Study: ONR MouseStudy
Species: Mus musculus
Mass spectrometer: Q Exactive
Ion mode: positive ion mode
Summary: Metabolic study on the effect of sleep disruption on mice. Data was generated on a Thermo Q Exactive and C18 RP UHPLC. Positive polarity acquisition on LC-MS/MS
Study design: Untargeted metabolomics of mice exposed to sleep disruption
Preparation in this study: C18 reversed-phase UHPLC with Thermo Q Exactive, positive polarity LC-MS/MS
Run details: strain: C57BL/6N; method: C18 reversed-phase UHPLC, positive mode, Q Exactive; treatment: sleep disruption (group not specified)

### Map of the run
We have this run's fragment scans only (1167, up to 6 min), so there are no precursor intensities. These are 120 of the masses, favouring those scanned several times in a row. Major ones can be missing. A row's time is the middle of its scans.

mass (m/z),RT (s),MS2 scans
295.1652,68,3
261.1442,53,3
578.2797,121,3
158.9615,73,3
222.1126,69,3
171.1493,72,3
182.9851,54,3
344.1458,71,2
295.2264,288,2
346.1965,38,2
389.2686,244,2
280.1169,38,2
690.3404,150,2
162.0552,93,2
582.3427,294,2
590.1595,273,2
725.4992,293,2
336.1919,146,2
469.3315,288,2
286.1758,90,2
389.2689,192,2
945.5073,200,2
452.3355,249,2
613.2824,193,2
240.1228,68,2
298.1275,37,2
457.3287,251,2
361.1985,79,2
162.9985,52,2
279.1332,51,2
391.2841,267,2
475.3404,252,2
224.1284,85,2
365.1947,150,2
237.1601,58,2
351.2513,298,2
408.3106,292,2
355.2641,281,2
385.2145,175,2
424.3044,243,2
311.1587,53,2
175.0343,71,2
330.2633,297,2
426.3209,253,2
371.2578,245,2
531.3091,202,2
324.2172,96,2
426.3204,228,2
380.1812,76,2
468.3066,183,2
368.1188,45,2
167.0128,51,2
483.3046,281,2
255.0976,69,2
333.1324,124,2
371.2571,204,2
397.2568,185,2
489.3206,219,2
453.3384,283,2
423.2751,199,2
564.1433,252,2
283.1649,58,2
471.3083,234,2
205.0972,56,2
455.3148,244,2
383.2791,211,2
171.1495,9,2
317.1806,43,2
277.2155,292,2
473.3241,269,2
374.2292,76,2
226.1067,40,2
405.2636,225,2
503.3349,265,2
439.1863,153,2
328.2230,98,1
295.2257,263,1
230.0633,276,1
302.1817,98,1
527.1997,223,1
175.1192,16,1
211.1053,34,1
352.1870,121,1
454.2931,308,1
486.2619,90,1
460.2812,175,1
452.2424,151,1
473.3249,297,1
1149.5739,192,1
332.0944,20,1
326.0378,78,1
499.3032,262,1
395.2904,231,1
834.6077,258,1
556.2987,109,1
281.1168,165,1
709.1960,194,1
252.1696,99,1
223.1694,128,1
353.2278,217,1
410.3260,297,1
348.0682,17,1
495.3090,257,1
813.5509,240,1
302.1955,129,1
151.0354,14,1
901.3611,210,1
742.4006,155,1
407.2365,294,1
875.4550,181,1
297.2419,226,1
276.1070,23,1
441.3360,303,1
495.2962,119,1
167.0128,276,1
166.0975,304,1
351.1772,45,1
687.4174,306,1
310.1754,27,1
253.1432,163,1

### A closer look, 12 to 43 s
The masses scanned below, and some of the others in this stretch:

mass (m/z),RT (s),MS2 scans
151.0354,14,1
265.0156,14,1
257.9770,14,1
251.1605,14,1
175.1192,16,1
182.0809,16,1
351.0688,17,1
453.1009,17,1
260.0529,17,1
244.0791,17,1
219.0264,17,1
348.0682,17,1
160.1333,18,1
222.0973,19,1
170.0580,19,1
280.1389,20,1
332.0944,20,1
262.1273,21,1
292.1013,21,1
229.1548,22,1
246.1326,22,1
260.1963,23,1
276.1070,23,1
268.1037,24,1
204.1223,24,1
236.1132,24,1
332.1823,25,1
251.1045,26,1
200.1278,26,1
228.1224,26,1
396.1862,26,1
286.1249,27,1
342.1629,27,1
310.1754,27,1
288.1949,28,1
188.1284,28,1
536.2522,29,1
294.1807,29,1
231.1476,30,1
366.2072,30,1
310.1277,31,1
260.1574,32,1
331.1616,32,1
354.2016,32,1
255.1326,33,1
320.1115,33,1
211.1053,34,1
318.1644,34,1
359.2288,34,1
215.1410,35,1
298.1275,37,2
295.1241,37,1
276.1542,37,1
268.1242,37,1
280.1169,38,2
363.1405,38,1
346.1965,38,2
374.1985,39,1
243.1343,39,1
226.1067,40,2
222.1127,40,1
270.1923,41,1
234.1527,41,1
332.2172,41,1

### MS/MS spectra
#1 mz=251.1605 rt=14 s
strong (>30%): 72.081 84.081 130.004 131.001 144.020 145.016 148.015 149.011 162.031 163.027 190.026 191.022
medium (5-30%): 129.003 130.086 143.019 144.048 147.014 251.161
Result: The ion is C10H23N2O5+. A better scan would help confirm this. Some main peaks are unassigned, so the spectrum may be mixed.

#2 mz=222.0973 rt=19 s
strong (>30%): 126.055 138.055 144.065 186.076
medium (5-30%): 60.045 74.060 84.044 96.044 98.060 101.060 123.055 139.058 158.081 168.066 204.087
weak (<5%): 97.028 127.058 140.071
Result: Fragments: 186.076 C8H12NO4+, 144.065 C6H10NO3+, 138.055 C7H8NO2+, 126.055 C6H8NO2+. Level 2: N-acetylglucosamine | C8H15NO6 | [M+H]+ | CC(=O)NC1C(O)OC(CO)C(O)C1O Could also be N-Acetyl-D-Mannosamine (CC(=O)NC(C=O)C(O)C(O)C(O)CO).

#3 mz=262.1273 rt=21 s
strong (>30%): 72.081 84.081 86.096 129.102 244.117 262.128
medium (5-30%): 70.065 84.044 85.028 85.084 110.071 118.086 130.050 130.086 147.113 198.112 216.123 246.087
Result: Fragment formulas: 244.117 C11H18NO5+, 86.096 C5H12N+, 84.081 C5H10N+. The ion is C11H20NO6+. (p = 0.99).
Chance of each structure for C11H21NO7 [M+H-H2O]+: 0.17 CC(C)C(N)C(=O)OCC(=O)C(O)C(O)C(O)CO | 0.06 CC(C)C(NCC(=O)C(O)C(O)C(O)CO)C(=O)O | 0.03 CC(C)C(N)C(=O)OCC1(O)OC(CO)C(O)C1O | 0.74 something else

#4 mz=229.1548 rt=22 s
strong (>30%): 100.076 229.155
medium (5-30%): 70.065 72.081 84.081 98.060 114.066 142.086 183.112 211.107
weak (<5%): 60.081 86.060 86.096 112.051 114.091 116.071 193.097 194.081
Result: Peaks explained: 142.086 C7H12NO2+, 100.076 C5H10NO+. The ion is C11H21N2O3+. (p = 0.92)

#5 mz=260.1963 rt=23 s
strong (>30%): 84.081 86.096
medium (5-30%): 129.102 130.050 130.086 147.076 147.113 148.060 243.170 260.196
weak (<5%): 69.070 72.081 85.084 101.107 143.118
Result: Peaks explained: 129.102 C6H13N2O+, 86.096 C5H12N+, 84.081 C5H10N+. Ion C12H26N3O3+, likely [M+H]+ of C12H25N3O3; structure open. (p = 0.99).
Chance of each structure for C12H25N3O3 [M+H]+: 0.17 isoleucyl-lysine, CCC(C)C(N)C(=O)NC(CCCCN)C(=O)O | 0.10 leucyllysine, CC(C)CC(N)C(=O)NC(CCCCN)C(=O)O | 0.04 H-Lys-Leu-OH, CC(C)CC(NC(=O)C(N)CCCCN)C(=O)O | 0.04 Lysyl-Isoleucine, CCC(C)C(NC(=O)C(N)CCCCN)C(=O)O | 0.65 something else

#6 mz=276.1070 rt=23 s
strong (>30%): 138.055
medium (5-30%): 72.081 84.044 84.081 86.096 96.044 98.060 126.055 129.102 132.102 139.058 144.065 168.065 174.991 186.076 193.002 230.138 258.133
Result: Fragment formulas: 168.065 C8H10NO3+, 144.065 C6H10NO3+, 138.055 C7H8NO2+, 126.055 C6H8NO2+. The ion is C11H18NO7+. (p = 0.99).
Chance of each structure: 0.18 CC(O)=NC1C2OCC(O2)C(O)C1OC(C)C(=O)O as [M+H]+ | 0.16 N-Acetylmuramic Acid, CC(=O)NC1C(O)OC(CO)C(O)C1OC(C)C(=O)O as [M+H-H2O]+ | 0.66 something else

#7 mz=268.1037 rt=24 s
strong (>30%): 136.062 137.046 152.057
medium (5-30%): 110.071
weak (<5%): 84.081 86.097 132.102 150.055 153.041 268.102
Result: Fragment formulas: 152.057 C5H6N5O+, 137.046 C5H5N4O+, 136.062 C5H6N5+, 110.071 C5H8N3+. Ion C10H14N5O4+, likely [M+H]+ of C10H13N5O4; structure open. (p = 0.99).
Chance of each structure for C10H13N5O4 [M+H]+: 0.14 2'-Deoxyguanosine, N=c1nc(O)c2ncn(C3CC(O)C(CO)O3)c2[nH]1 | 0.86 something else

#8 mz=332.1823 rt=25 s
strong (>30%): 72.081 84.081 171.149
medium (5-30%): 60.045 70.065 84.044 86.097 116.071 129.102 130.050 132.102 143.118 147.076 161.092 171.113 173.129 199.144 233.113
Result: Assigned ions: 171.149 C9H19N2O+, 86.097 C5H12N+, 84.081 C5H10N+, 72.081 C4H10N+. Ion C14H26N3O6+, likely [M+H]+ of C14H25N3O6; structure open. (p = 0.99).
Chance of each structure for C14H25N3O6 [M+H]+: 0.16 Val-Val-Asp, CC(C)C(N)C(=O)NC(C(=O)NC(CC(=O)O)C(=O)O)C(C)C | 0.84 something else

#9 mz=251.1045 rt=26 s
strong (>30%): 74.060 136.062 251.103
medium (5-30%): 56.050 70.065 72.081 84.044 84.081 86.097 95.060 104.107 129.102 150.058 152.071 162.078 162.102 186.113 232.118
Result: Low-mass fragments fit 104.107 C5H14NO+, 86.097 C5H12N+, 84.081 C5H10N+, 74.060 C3H8NO+, 70.065 C4H8N+. Often a marker: 86.097 (leucine or isoleucine immonium), 84.081 (lysine or pipecolate immonium), 70.065 (proline immonium); isomers are possible.

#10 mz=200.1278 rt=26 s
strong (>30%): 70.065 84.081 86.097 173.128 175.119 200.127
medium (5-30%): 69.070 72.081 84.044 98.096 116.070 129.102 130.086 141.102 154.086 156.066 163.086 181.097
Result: The ion is C10H18NO3+. (p = 0.99)

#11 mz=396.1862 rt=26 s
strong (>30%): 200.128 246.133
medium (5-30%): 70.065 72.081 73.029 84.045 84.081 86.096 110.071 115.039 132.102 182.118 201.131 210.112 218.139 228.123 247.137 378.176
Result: Peaks explained: 246.133 C11H20NO5+, 200.128 C10H18NO3+. Tentative composition C16H30NO10+. (p = 0.76)

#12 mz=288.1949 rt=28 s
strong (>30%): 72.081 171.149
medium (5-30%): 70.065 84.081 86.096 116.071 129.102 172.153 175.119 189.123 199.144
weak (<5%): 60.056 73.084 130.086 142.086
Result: Low-mass fragments fit 116.071 C5H10NO2+, 86.096 C5H12N+, 84.081 C5H10N+, 72.081 C4H10N+, 70.065 C4H8N+. Often a marker: 70.065 (proline immonium); isomers are possible.

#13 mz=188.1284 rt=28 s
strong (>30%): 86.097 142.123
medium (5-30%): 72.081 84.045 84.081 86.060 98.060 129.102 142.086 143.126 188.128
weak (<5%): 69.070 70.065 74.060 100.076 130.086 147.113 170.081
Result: Fragment formulas: 142.123 C8H16NO+, 142.086 C7H12NO2+, 86.097 C5H12N+, 86.060 C4H8NO+. Ion C9H18NO3+, likely [M+H]+ of C9H17NO3; structure open. (p = 0.96). Likely class: Carboxylic acids and derivatives.
Chance of each structure for C9H17NO3 [M+H]+: 0.05 4-methyl-2-(propanoylamino)pentanoic acid, CCC(=O)NC(CC(C)C)C(=O)O | 0.05 4-methyl-2-(2-oxopropylamino)pentanoic acid, CC(=O)CNC(CC(C)C)C(=O)O | 0.04 3-methyl-2-(propanoylamino)pentanoic acid, CCC(=O)NC(C(=O)O)C(C)CC (in silico) | 0.86 something else

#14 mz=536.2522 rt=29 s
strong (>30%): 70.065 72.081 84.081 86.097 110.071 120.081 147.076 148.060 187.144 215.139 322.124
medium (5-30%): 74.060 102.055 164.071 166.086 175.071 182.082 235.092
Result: Low-mass fragments fit 147.076 C5H11N2O3+, 120.081 C8H10N+, 86.097 C5H12N+, 72.081 C4H10N+, 70.065 C4H8N+. Often a marker: 120.081 (phenylalanine immonium), 86.097 (leucine or isoleucine immonium), 70.065 (proline immonium); isomers are possible.

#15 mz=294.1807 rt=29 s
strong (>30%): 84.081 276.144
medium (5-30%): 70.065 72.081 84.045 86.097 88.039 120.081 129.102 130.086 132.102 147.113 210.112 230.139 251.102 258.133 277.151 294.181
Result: Fragment formulas: 129.102 C6H13N2O+, 86.097 C5H12N+, 84.081 C5H10N+. Ion C15H24N3O3+, likely [M+H]+ of C15H23N3O3; structure open. (p = 0.95).
Chance of each structure for C15H23N3O3 [M+H]+: 0.47 Lysylphenylalanine, NCCCCC(N)C(=O)NC(Cc1ccccc1)C(=O)O | 0.11 phenylalanyllysine, NCCCCC(NC(=O)C(N)Cc1ccccc1)C(=O)O | 0.42 something else

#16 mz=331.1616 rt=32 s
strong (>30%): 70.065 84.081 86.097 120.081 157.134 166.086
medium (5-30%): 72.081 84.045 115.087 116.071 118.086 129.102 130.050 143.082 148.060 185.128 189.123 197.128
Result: Possibly a dimer of the ion at 166.086. Formula candidates: C13H23N4O6+, score 0.13. Low-mass fragments fit 157.134 C8H17N2O+, 120.081 C8H10N+, 86.097 C5H12N+, 84.081 C5H10N+, 70.065 C4H8N+. Often a marker: 120.081 (phenylalanine immonium), 86.097 (leucine or isoleucine immonium), 84.081 (lysine or pipecolate immonium); isomers are possible.

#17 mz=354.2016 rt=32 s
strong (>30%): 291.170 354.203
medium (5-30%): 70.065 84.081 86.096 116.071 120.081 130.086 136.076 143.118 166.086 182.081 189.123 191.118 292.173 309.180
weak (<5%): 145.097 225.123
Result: Peaks explained: 291.170 C16H23N2O3+, 120.081 C8H10N+, 84.081 C5H10N+. Ion C17H28N3O5+; neutral C17H27N3O5, RDBE 6; structure open.

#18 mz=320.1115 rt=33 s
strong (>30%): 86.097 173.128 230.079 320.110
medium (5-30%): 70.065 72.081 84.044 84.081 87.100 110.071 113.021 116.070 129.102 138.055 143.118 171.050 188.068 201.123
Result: Fragments: 230.079 C11H13NNaO3+, 86.097 C5H12N+, 84.081 C5H10N+, 72.081 C4H10N+. Ion C14H19NNaO6+, likely [M+Na]+ of C14H19NO6; structure open. (p = 0.94).
Chance of each structure for C14H19NO6 [M+Na]+: 0.15 O=C(O)C(Cc1ccccc1)NCC(=O)C(O)C(O)CO | 0.05 O=CC(NC(Cc1ccccc1)C(=O)O)C(O)C(O)CO (in silico) | 0.80 something else

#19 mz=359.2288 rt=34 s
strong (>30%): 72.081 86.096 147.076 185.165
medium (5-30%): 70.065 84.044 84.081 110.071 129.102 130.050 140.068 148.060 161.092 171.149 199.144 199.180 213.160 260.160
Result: Fragments: 185.165 C10H21N2O+, 86.096 C5H12N+, 72.081 C4H10N+. Ion C16H31N4O5+, likely [M+H]+ of C16H30N4O5; structure open. (p = 0.96)

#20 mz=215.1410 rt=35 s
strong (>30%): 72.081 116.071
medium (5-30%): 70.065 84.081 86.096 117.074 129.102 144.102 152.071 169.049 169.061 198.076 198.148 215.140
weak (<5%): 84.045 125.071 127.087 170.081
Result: Low-mass fragments fit 144.102 C7H14NO2+, 86.096 C5H12N+, 84.081 C5H10N+, 72.081 C4H10N+, 70.065 C4H8N+. Often a marker: 86.096 (leucine or isoleucine immonium), 84.081 (lysine or pipecolate immonium), 70.065 (proline immonium); isomers are possible.

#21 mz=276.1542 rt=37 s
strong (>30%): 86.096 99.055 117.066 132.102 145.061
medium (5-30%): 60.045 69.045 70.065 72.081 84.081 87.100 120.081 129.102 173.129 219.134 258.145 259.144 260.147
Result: Ion C11H22N3O5+, likely [M+H]+ of C11H21N3O5; structure open. (p = 1.00).
Chance of each structure for C11H21N3O5 [M+H]+: 0.41 Gly-Ser-Leu, CC(C)CC(NC(=O)C(CO)NC(=O)CN)C(=O)O | 0.06 Gly-Ser-Ile, CCC(C)C(NC(=O)C(CO)NC(=O)CN)C(=O)O | 0.53 something else

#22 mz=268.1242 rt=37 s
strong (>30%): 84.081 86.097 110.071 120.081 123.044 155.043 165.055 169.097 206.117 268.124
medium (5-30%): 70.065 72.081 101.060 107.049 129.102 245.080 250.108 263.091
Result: Low-mass fragments fit 110.071 C5H8N3+. Often a marker: 110.071 (histidine immonium); isomers are possible.

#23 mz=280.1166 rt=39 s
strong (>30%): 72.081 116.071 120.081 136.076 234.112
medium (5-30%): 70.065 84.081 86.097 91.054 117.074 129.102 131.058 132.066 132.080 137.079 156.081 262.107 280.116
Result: Assigned ions: 234.112 C13H16NO3+, 136.076 C8H10NO+, 116.071 C5H10NO2+. The ion is C14H18NO5+. (p = 1.00)

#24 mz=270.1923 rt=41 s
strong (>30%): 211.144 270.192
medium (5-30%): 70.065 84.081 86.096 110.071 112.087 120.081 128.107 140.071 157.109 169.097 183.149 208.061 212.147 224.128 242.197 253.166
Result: Assigned product ions: 253.166 C12H21N4O2+, 211.144 C11H19N2O2+, 183.149 C10H19N2O+, 140.071 C7H10NO2+, 84.081 C5H10N+, 70.065 C4H8N+. Ion C12H24N5O2+, likely [M+H]+ of C12H23N5O2; structure open. (p = 0.88). Likely class: Carboxylic acids and derivatives.
Chance of each structure for C12H23N5O2 [M+H]+: 0.45 cyclo(L-Leu-Arg), CC(C)CC1NC(=O)C(CCCNC(=N)N)NC1=O | 0.04 CCC(C)C1NC(=O)C(CCCNC(=N)N)NC1=O (in silico) | 0.51 something else

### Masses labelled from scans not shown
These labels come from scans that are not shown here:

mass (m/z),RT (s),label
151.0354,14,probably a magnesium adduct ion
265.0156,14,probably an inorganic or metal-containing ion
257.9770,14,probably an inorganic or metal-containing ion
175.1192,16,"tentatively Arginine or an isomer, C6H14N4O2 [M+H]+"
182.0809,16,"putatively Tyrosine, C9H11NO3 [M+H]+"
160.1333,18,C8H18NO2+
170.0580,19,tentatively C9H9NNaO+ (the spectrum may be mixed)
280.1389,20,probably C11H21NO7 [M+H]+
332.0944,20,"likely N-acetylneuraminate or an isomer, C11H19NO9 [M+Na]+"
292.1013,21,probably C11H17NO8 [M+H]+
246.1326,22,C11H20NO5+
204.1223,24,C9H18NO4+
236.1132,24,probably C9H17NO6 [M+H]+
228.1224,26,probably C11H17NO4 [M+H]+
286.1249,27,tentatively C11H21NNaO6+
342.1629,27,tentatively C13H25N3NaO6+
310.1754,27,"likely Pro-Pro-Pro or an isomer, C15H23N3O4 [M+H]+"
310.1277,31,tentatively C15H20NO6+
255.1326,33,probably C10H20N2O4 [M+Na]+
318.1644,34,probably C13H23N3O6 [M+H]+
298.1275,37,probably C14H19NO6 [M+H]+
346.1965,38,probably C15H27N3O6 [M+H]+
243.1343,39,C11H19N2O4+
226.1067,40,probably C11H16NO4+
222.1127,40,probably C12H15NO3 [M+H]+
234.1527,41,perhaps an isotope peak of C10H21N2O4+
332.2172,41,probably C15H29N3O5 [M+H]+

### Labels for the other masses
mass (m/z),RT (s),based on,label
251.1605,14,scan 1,probably C10H23N2O5+ (the spectrum may be mixed)
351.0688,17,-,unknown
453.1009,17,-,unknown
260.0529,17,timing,probably [M+K]+ of the molecule that gives 222.0973 (putatively N-acetylglucosamine or an isomer)
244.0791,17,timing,probably [M+Na]+ of the molecule that gives 222.0973 (putatively N-acetylglucosamine or an isomer)
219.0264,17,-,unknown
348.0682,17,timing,probably [M+K]+ of the molecule that gives 332.0944 (likely N-acetylneuraminate or an isomer)
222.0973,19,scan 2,"putatively N-acetylglucosamine or an isomer, C8H15NO6 [M+H]+"
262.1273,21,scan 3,C11H20NO6+
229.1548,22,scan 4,C11H21N2O3+
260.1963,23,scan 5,probably C12H25N3O3 [M+H]+
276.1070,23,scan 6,C11H18NO7+
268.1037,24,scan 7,probably C10H13N5O4 [M+H]+
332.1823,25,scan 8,probably C14H25N3O6 [M+H]+
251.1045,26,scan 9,unknown
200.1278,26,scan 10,C10H18NO3+
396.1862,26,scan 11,tentatively C16H30NO10+
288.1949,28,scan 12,unknown
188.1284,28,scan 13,probably C9H17NO3 [M+H]+
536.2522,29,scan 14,unknown
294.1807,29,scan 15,probably C15H23N3O3 [M+H]+
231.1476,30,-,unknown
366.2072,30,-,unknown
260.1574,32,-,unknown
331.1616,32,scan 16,unknown
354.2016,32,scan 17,C17H28N3O5+
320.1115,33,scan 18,probably C14H19NO6 [M+Na]+
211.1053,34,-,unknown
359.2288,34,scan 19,probably C16H30N4O5 [M+H]+
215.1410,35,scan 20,unknown
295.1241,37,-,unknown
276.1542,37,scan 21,probably C11H21N3O5 [M+H]+
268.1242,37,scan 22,unknown
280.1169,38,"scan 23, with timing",probably [M+H-H2O]+ of the molecule that gives 298.1275 (C14H19NO6)
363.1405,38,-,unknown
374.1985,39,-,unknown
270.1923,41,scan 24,probably C12H23N5O2 [M+H]+

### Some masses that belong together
- At 19 s, 3 masses probably come from one molecule, putatively N-acetylglucosamine or an isomer (C8H15NO6): 222.0973 [M+H]+, 244.0791 [M+Na]+ and 260.0529 [M+K]+.
- At 20 s, 2 masses probably come from one molecule, likely N-acetylneuraminate or an isomer (C11H19NO9): 332.0944 [M+Na]+ and 348.0682 [M+K]+.
- At 37 s, 2 masses probably come from one molecule, C14H19NO6: 298.1275 [M+H]+ and 280.1169 [M+H-H2O]+.